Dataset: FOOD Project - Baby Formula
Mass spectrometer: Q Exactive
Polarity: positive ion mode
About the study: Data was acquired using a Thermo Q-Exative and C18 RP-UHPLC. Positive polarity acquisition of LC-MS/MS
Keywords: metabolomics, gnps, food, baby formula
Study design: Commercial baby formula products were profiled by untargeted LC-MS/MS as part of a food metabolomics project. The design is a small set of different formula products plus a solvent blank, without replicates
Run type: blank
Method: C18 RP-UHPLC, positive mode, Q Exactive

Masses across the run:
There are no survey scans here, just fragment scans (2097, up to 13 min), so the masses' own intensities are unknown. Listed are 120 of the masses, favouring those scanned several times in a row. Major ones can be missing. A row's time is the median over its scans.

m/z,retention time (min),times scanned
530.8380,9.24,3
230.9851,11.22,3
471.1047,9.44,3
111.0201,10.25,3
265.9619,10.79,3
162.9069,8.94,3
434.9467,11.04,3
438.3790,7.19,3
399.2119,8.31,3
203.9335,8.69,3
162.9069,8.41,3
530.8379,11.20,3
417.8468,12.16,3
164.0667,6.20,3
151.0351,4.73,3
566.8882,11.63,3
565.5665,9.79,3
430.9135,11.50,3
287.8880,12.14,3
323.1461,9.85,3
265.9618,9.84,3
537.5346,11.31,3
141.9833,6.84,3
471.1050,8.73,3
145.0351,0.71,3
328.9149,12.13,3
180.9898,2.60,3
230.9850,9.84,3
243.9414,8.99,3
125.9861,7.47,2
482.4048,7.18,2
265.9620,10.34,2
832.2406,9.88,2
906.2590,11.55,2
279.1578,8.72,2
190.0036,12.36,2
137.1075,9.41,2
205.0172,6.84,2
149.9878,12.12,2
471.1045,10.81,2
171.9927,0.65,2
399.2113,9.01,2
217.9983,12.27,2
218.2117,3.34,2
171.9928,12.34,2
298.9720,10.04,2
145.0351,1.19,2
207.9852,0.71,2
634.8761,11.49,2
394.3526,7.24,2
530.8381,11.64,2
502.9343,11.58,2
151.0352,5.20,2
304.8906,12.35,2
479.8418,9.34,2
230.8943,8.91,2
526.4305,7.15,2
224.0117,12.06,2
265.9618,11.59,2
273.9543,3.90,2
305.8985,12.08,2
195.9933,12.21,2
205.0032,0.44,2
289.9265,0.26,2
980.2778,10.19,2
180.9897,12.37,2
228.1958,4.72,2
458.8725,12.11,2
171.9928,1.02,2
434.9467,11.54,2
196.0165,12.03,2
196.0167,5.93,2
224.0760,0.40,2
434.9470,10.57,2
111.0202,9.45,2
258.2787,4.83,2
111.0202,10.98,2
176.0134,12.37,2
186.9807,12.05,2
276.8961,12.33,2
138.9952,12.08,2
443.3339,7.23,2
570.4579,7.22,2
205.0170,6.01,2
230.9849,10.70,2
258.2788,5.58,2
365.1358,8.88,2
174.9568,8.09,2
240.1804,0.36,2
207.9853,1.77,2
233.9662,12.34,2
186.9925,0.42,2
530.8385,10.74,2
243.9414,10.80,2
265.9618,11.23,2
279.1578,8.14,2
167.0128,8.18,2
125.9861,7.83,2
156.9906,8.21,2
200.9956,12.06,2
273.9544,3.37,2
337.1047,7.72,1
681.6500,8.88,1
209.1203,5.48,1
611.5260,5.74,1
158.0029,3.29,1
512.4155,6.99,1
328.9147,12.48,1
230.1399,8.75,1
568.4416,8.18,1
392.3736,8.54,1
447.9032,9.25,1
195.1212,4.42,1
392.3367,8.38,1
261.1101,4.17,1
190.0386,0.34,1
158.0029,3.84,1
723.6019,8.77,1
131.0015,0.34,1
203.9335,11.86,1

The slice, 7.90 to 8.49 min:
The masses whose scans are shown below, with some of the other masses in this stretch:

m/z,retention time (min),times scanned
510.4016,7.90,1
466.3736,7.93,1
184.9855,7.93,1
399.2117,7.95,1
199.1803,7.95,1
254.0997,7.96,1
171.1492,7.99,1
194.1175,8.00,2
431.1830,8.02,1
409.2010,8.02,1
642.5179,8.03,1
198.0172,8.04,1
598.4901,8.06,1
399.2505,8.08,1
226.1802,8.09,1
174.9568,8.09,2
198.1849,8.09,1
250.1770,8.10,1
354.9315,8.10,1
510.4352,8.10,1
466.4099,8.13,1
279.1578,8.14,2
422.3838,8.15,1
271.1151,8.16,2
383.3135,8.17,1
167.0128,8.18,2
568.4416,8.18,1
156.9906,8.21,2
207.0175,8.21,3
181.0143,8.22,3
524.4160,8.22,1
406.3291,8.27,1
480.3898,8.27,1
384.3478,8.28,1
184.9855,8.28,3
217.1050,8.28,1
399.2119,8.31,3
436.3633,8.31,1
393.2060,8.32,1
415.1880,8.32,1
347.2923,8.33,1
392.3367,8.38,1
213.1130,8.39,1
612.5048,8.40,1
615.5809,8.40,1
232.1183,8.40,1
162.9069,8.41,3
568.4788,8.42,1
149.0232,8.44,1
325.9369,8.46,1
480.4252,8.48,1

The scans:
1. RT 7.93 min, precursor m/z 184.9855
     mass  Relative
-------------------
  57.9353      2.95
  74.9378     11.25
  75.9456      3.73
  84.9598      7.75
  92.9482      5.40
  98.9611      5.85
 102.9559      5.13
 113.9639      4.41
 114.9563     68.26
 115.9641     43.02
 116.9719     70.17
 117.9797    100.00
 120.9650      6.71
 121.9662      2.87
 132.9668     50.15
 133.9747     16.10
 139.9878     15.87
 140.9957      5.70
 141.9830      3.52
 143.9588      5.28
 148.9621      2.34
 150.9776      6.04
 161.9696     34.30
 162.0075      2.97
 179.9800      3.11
Likely inorganic or metal-containing ion.

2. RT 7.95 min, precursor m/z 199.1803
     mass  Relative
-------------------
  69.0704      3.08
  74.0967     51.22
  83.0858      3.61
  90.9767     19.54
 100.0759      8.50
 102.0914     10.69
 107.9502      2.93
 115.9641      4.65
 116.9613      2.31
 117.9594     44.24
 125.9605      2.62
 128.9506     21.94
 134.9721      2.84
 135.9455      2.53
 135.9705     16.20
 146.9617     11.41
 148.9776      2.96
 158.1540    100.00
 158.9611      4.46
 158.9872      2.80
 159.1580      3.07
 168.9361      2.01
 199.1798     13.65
Tentative composition C11H23N2O+.
Peak assignments: m/z 74.0967 C4H12N+; m/z 100.0759 C5H10NO+; m/z 102.0914 C5H12NO+; m/z 158.1540 C9H20NO+; m/z 199.1798 C11H23N2O+ precursor

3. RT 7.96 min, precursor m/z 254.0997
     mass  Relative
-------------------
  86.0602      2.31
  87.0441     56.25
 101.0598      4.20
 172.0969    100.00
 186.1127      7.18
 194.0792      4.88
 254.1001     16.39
Tentatively 2-[acetyl(2-acetyloxyethyl)amino]ethyl acetate, CC(=O)OCCN(CCOC(C)=O)C(C)=O (C10H17NO5, [M+Na]+). Likely class: Carboxylic acids and derivatives.
Peak assignments: m/z 87.0441 C4H7O2+; m/z 101.0598 C5H9O2+; m/z 172.0969 C8H14NO3+; m/z 186.1127 C9H16NO3+; m/z 194.0792 C8H13NNaO3+; m/z 254.1001 C10H17NNaO5+ precursor
Possible structures for C10H17NO5 [M+Na]+ (probability): 2-[acetyl(2-acetyloxyethyl)amino]ethyl acetate, CC(=O)OCCN(CCOC(C)=O)C(C)=O, p=0.65; not listed, p=0.35

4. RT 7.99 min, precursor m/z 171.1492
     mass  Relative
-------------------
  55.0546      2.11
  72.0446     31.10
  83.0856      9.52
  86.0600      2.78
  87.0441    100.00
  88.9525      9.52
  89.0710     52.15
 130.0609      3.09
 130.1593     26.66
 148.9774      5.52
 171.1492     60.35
C9H19N2O+; most likely C9H18N2O as [M+H]+. No structure assigned.

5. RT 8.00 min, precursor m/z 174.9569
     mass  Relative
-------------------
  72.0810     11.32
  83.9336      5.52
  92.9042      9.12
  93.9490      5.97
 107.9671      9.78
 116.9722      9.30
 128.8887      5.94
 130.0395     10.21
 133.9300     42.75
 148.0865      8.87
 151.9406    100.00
Likely inorganic or metal-containing ion.

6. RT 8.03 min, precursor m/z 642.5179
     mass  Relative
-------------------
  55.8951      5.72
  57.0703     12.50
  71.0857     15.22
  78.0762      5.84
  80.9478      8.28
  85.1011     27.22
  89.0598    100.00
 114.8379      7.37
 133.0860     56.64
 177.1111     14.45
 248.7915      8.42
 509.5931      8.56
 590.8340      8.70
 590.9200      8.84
Tentatively CCCCCCCCCCCCCCCOCCOCCOCCOCCOCCOCCOCCOCCOCCO or a related isomer (C33H68O10, [M+NH4]+). Likely class: Organooxygen compounds.
Peak assignments: m/z 57.0703 C4H9+; m/z 71.0857 C5H11+; m/z 85.1011 C6H13+; m/z 89.0598 C4H9O2+; m/z 133.0860 C6H13O3+; m/z 177.1111 C8H17O4+

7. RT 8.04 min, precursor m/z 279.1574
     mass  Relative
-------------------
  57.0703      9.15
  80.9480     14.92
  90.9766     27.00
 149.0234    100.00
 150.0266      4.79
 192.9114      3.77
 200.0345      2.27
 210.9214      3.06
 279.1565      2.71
Formula candidates: C16H23O4+, score 0.10. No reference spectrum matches.

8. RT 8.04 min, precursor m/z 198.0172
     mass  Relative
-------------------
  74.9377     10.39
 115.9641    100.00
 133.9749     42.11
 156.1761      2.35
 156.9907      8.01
Likely inorganic or metal-containing ion.

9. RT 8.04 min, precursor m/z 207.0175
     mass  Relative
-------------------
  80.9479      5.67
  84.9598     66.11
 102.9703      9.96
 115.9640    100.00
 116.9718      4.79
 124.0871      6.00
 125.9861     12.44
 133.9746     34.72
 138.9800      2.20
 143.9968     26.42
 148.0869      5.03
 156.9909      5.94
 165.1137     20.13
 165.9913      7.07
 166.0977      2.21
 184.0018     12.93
Likely inorganic or metal-containing ion.

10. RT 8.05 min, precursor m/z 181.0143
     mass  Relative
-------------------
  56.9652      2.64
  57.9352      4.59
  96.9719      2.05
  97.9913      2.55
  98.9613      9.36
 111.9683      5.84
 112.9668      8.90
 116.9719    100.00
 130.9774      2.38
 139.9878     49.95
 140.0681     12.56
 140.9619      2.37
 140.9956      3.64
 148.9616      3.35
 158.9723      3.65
Likely inorganic or metal-containing ion.

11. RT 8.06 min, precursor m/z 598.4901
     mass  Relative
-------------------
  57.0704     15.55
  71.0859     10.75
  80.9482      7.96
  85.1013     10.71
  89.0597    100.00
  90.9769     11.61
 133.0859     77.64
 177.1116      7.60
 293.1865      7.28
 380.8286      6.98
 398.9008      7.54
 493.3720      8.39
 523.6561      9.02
Tentatively CCCCCCCCCCCCCCCOCCOCCOCCOCCOCCOCCOCCOCCO or a related isomer (C31H64O9, [M+NH4]+). Likely class: Organooxygen compounds.
Peak assignments: m/z 57.0704 C4H9+; m/z 71.0859 C5H11+; m/z 85.1013 C6H13+

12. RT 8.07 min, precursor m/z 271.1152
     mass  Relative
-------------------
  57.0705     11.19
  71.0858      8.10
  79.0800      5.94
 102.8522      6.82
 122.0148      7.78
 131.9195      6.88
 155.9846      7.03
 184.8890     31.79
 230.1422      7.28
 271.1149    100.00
No formula scored well. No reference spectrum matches.

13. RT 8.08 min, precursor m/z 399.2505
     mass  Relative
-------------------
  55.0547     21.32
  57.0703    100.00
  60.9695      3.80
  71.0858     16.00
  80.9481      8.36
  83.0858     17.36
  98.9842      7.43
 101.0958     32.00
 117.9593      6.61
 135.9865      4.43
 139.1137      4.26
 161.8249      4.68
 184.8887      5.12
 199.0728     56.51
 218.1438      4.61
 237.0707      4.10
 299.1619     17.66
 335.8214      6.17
Likely Tri(butoxyethyl)phosphate, CCCCOCCOP(=O)(OCCOCCCC)OCCOCCCC (C18H39O7P, [M+H]+). Likely class: Organic phosphoric acids and derivatives.
Peak assignments: m/z 55.0547 C4H7+; m/z 57.0703 C4H9+ from *CCCC; m/z 71.0858 C5H11+; m/z 83.0858 C6H11+; m/z 98.9842 H4O4P+; m/z 101.0958 C6H13O+ from *CCOCCCC; m/z 199.0728 C6H16O5P+; m/z 299.1619 C12H28O6P+ from *OP(=O)(OCCOCCCC)OCCOCCCC
Possible structures for C18H39O7P [M+H]+ (probability): Tri(butoxyethyl)phosphate, CCCCOCCOP(=O)(OCCOCCCC)OCCOCCCC, p=0.77; not listed, p=0.23

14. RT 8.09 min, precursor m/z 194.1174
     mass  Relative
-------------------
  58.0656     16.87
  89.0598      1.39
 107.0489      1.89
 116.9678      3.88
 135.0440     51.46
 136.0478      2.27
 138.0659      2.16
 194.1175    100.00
Tentatively (4-carboxyphenyl)methyl-trimethylazanium, C[N+](C)(C)Cc1ccc(C(=O)O)cc1 (C11H16NO2, [M]+).
Peak assignments: m/z 58.0656 C3H8N+; m/z 135.0440 C8H7O2+; m/z 194.1175 C11H16NO2+ precursor
Possible structures for C11H16NO2 [M]+ (probability): (4-carboxyphenyl)methyl-trimethylazanium, C[N+](C)(C)Cc1ccc(C(=O)O)cc1, p=0.57; (3-carboxyphenyl)methyl-trimethylazanium, C[N+](C)(C)Cc1cccc(C(=O)O)c1, p=0.06; not listed, p=0.37

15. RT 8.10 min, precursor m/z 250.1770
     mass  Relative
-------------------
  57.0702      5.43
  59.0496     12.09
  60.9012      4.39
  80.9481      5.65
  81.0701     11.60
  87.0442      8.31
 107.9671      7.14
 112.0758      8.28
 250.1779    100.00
C13H25NNaO2+; most likely C13H25NO2 as [M+Na]+. No structure assigned. This ion alone may not settle the call.
Peak assignments: m/z 57.0702 C4H9+; m/z 59.0496 C3H7O+; m/z 81.0701 C6H9+; m/z 87.0442 C4H7O2+; m/z 112.0758 C6H10NO+; m/z 250.1779 C13H25NNaO2+ precursor

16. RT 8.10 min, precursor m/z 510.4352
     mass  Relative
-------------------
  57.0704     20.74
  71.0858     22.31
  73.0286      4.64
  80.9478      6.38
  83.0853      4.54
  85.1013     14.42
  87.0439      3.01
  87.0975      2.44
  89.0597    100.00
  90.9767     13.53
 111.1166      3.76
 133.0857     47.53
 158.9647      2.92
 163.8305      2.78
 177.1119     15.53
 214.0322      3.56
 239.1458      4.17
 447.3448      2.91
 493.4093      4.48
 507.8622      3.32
Tentatively CCCCCCCCCCCCCCCOCCOCCOCCOCCOCCOCCO or a related isomer (C27H56O7, [M+NH4]+). Likely class: Organooxygen compounds.
Peak assignments: m/z 57.0704 C4H9+; m/z 71.0858 C5H11+; m/z 73.0286 C3H5O2+; m/z 83.0853 C6H11+; m/z 85.1013 C6H13+; m/z 493.4093 C27H57O7+

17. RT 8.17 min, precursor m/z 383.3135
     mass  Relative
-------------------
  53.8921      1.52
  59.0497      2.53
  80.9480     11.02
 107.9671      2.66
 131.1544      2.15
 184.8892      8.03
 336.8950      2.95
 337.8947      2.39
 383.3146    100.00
No formula scored well. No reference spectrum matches.

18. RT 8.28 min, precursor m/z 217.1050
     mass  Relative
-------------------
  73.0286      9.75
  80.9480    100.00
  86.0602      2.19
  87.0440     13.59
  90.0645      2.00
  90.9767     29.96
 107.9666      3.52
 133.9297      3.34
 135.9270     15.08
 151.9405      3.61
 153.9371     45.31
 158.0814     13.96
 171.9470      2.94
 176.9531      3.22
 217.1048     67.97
Likely inorganic or metal-containing ion.

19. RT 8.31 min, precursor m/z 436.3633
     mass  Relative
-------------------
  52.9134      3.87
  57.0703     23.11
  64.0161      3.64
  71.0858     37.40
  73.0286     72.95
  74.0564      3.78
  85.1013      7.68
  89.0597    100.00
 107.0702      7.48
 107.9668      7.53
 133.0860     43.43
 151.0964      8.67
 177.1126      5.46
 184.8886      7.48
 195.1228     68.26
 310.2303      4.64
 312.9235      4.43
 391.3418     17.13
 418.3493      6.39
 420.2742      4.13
C23H50NO6+; most likely C23H46O6 as [M+NH4]+. No structure assigned. Likely class: Carboxylic acids and derivatives.
Peak assignments: m/z 57.0703 C4H9+; m/z 71.0858 C5H11+; m/z 73.0286 C3H5O2+; m/z 85.1013 C6H13+; m/z 107.0702 C4H11O3+; m/z 151.0964 C6H15O4+; m/z 195.1228 C8H19O5+; m/z 391.3418 C22H47O5+; m/z 418.3493 C23H48NO5+
Possible structures for C23H46O6 [M+NH4]+ (probability): CCCCCCCCCCCCCCOCCOCCOCCOCCOC=O (in silico), p=0.21; not listed, p=0.79

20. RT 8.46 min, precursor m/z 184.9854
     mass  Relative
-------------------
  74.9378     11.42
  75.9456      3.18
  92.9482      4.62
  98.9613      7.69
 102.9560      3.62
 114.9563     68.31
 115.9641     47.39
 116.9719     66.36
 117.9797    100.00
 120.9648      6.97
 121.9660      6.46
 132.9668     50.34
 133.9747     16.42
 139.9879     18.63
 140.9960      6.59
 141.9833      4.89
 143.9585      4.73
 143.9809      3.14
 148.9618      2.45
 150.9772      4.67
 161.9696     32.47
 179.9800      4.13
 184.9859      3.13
Likely inorganic or metal-containing ion.

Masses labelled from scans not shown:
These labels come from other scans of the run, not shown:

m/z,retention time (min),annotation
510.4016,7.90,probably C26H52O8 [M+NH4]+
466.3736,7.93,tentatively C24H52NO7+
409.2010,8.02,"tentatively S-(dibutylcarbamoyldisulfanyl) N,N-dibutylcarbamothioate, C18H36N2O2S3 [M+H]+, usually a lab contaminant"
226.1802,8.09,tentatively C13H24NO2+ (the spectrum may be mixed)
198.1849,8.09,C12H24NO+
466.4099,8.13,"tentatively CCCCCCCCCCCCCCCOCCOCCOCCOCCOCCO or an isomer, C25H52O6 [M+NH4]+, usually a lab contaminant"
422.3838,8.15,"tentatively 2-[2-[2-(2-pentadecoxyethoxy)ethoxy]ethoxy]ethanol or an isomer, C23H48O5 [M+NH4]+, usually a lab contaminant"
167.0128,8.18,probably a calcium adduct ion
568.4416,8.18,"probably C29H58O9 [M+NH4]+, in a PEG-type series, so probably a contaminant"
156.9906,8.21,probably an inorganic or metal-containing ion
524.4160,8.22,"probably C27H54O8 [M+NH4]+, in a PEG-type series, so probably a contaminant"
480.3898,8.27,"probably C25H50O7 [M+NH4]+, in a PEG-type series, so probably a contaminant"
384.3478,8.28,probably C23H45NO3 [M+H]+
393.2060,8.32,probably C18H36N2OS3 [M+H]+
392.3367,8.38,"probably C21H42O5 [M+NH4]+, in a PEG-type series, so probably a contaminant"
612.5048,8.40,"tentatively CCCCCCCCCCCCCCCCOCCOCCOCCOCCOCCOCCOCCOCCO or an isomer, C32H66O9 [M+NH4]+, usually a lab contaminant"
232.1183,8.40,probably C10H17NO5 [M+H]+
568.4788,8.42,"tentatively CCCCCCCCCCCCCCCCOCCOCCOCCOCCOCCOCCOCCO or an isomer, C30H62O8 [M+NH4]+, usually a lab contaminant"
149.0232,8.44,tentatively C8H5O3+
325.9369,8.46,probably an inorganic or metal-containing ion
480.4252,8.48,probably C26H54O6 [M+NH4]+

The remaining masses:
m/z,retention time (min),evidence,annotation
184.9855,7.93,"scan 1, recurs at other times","probably an inorganic or metal-containing ion (perhaps background, or a peak's tail)"
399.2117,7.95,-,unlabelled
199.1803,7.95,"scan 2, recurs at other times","tentatively C11H23N2O+ (perhaps background, or a peak's tail)"
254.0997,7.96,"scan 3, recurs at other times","tentatively 2-[acetyl(2-acetyloxyethyl)amino]ethyl acetate, C10H17NO5 [M+Na]+, usually a lab contaminant (perhaps background, or a peak's tail)"
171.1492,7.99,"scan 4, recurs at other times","probably C9H18N2O [M+H]+ (perhaps background, or a peak's tail)"
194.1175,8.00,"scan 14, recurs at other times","tentatively (4-carboxyphenyl)methyl-trimethylazanium, C11H16NO2 [M]+, usually a lab contaminant (perhaps background, or a peak's tail)"
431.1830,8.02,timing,"probably [M+Na]+ of the molecule that gives 409.2010 (C18H36N2O2S3), usually a lab contaminant"
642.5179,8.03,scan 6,"tentatively CCCCCCCCCCCCCCCOCCOCCOCCOCCOCCOCCOCCOCCOCCO or an isomer, C33H68O10 [M+NH4]+, usually a lab contaminant"
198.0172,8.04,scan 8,probably an inorganic or metal-containing ion
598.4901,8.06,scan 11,"tentatively CCCCCCCCCCCCCCCOCCOCCOCCOCCOCCOCCOCCOCCO or an isomer, C31H64O9 [M+NH4]+, usually a lab contaminant"
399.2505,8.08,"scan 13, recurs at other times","likely Tri(butoxyethyl)phosphate, C18H39O7P [M+H]+, usually a lab contaminant (perhaps background, or a peak's tail)"
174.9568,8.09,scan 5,probably an inorganic or metal-containing ion
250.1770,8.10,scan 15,probably C13H25NO2 [M+Na]+
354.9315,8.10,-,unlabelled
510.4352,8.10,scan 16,"tentatively CCCCCCCCCCCCCCCOCCOCCOCCOCCOCCOCCO or an isomer, C27H56O7 [M+NH4]+, usually a lab contaminant"
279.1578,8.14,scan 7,unlabelled
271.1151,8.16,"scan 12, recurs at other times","unlabelled (perhaps background, or a peak's tail)"
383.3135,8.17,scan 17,unlabelled
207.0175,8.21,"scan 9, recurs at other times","probably an inorganic or metal-containing ion (perhaps background, or a peak's tail)"
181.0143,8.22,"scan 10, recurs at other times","probably an inorganic or metal-containing ion (perhaps background, or a peak's tail)"
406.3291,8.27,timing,probably [M+Na]+ of the molecule that gives 384.3478 (C23H45NO3)
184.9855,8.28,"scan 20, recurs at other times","probably an inorganic or metal-containing ion (perhaps background, or a peak's tail)"
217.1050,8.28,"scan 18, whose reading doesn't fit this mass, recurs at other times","unlabelled (perhaps background, or a peak's tail)"
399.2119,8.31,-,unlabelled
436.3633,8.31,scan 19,"probably C23H46O6 [M+NH4]+, in a PEG-type series, so probably a contaminant"
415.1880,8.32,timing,probably [M+Na]+ of the molecule that gives 393.2060 (C18H36N2OS3)
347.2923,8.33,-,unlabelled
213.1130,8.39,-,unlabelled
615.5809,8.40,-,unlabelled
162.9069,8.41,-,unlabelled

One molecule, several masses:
- At 8.02 min, 2 masses probably come from one molecule, tentatively S-(dibutylcarbamoyldisulfanyl) N,N-dibutylcarbamothioate (C18H36N2O2S3), usually a lab contaminant: 409.2010 [M+H]+ and 431.1830 [M+Na]+.
- At 8.28 min, 2 masses probably come from one molecule, C23H45NO3: 384.3478 [M+H]+ and 406.3291 [M+Na]+.
- At 8.32 min, 2 masses probably come from one molecule, C18H36N2OS3: 393.2060 [M+H]+ and 415.1880 [M+Na]+.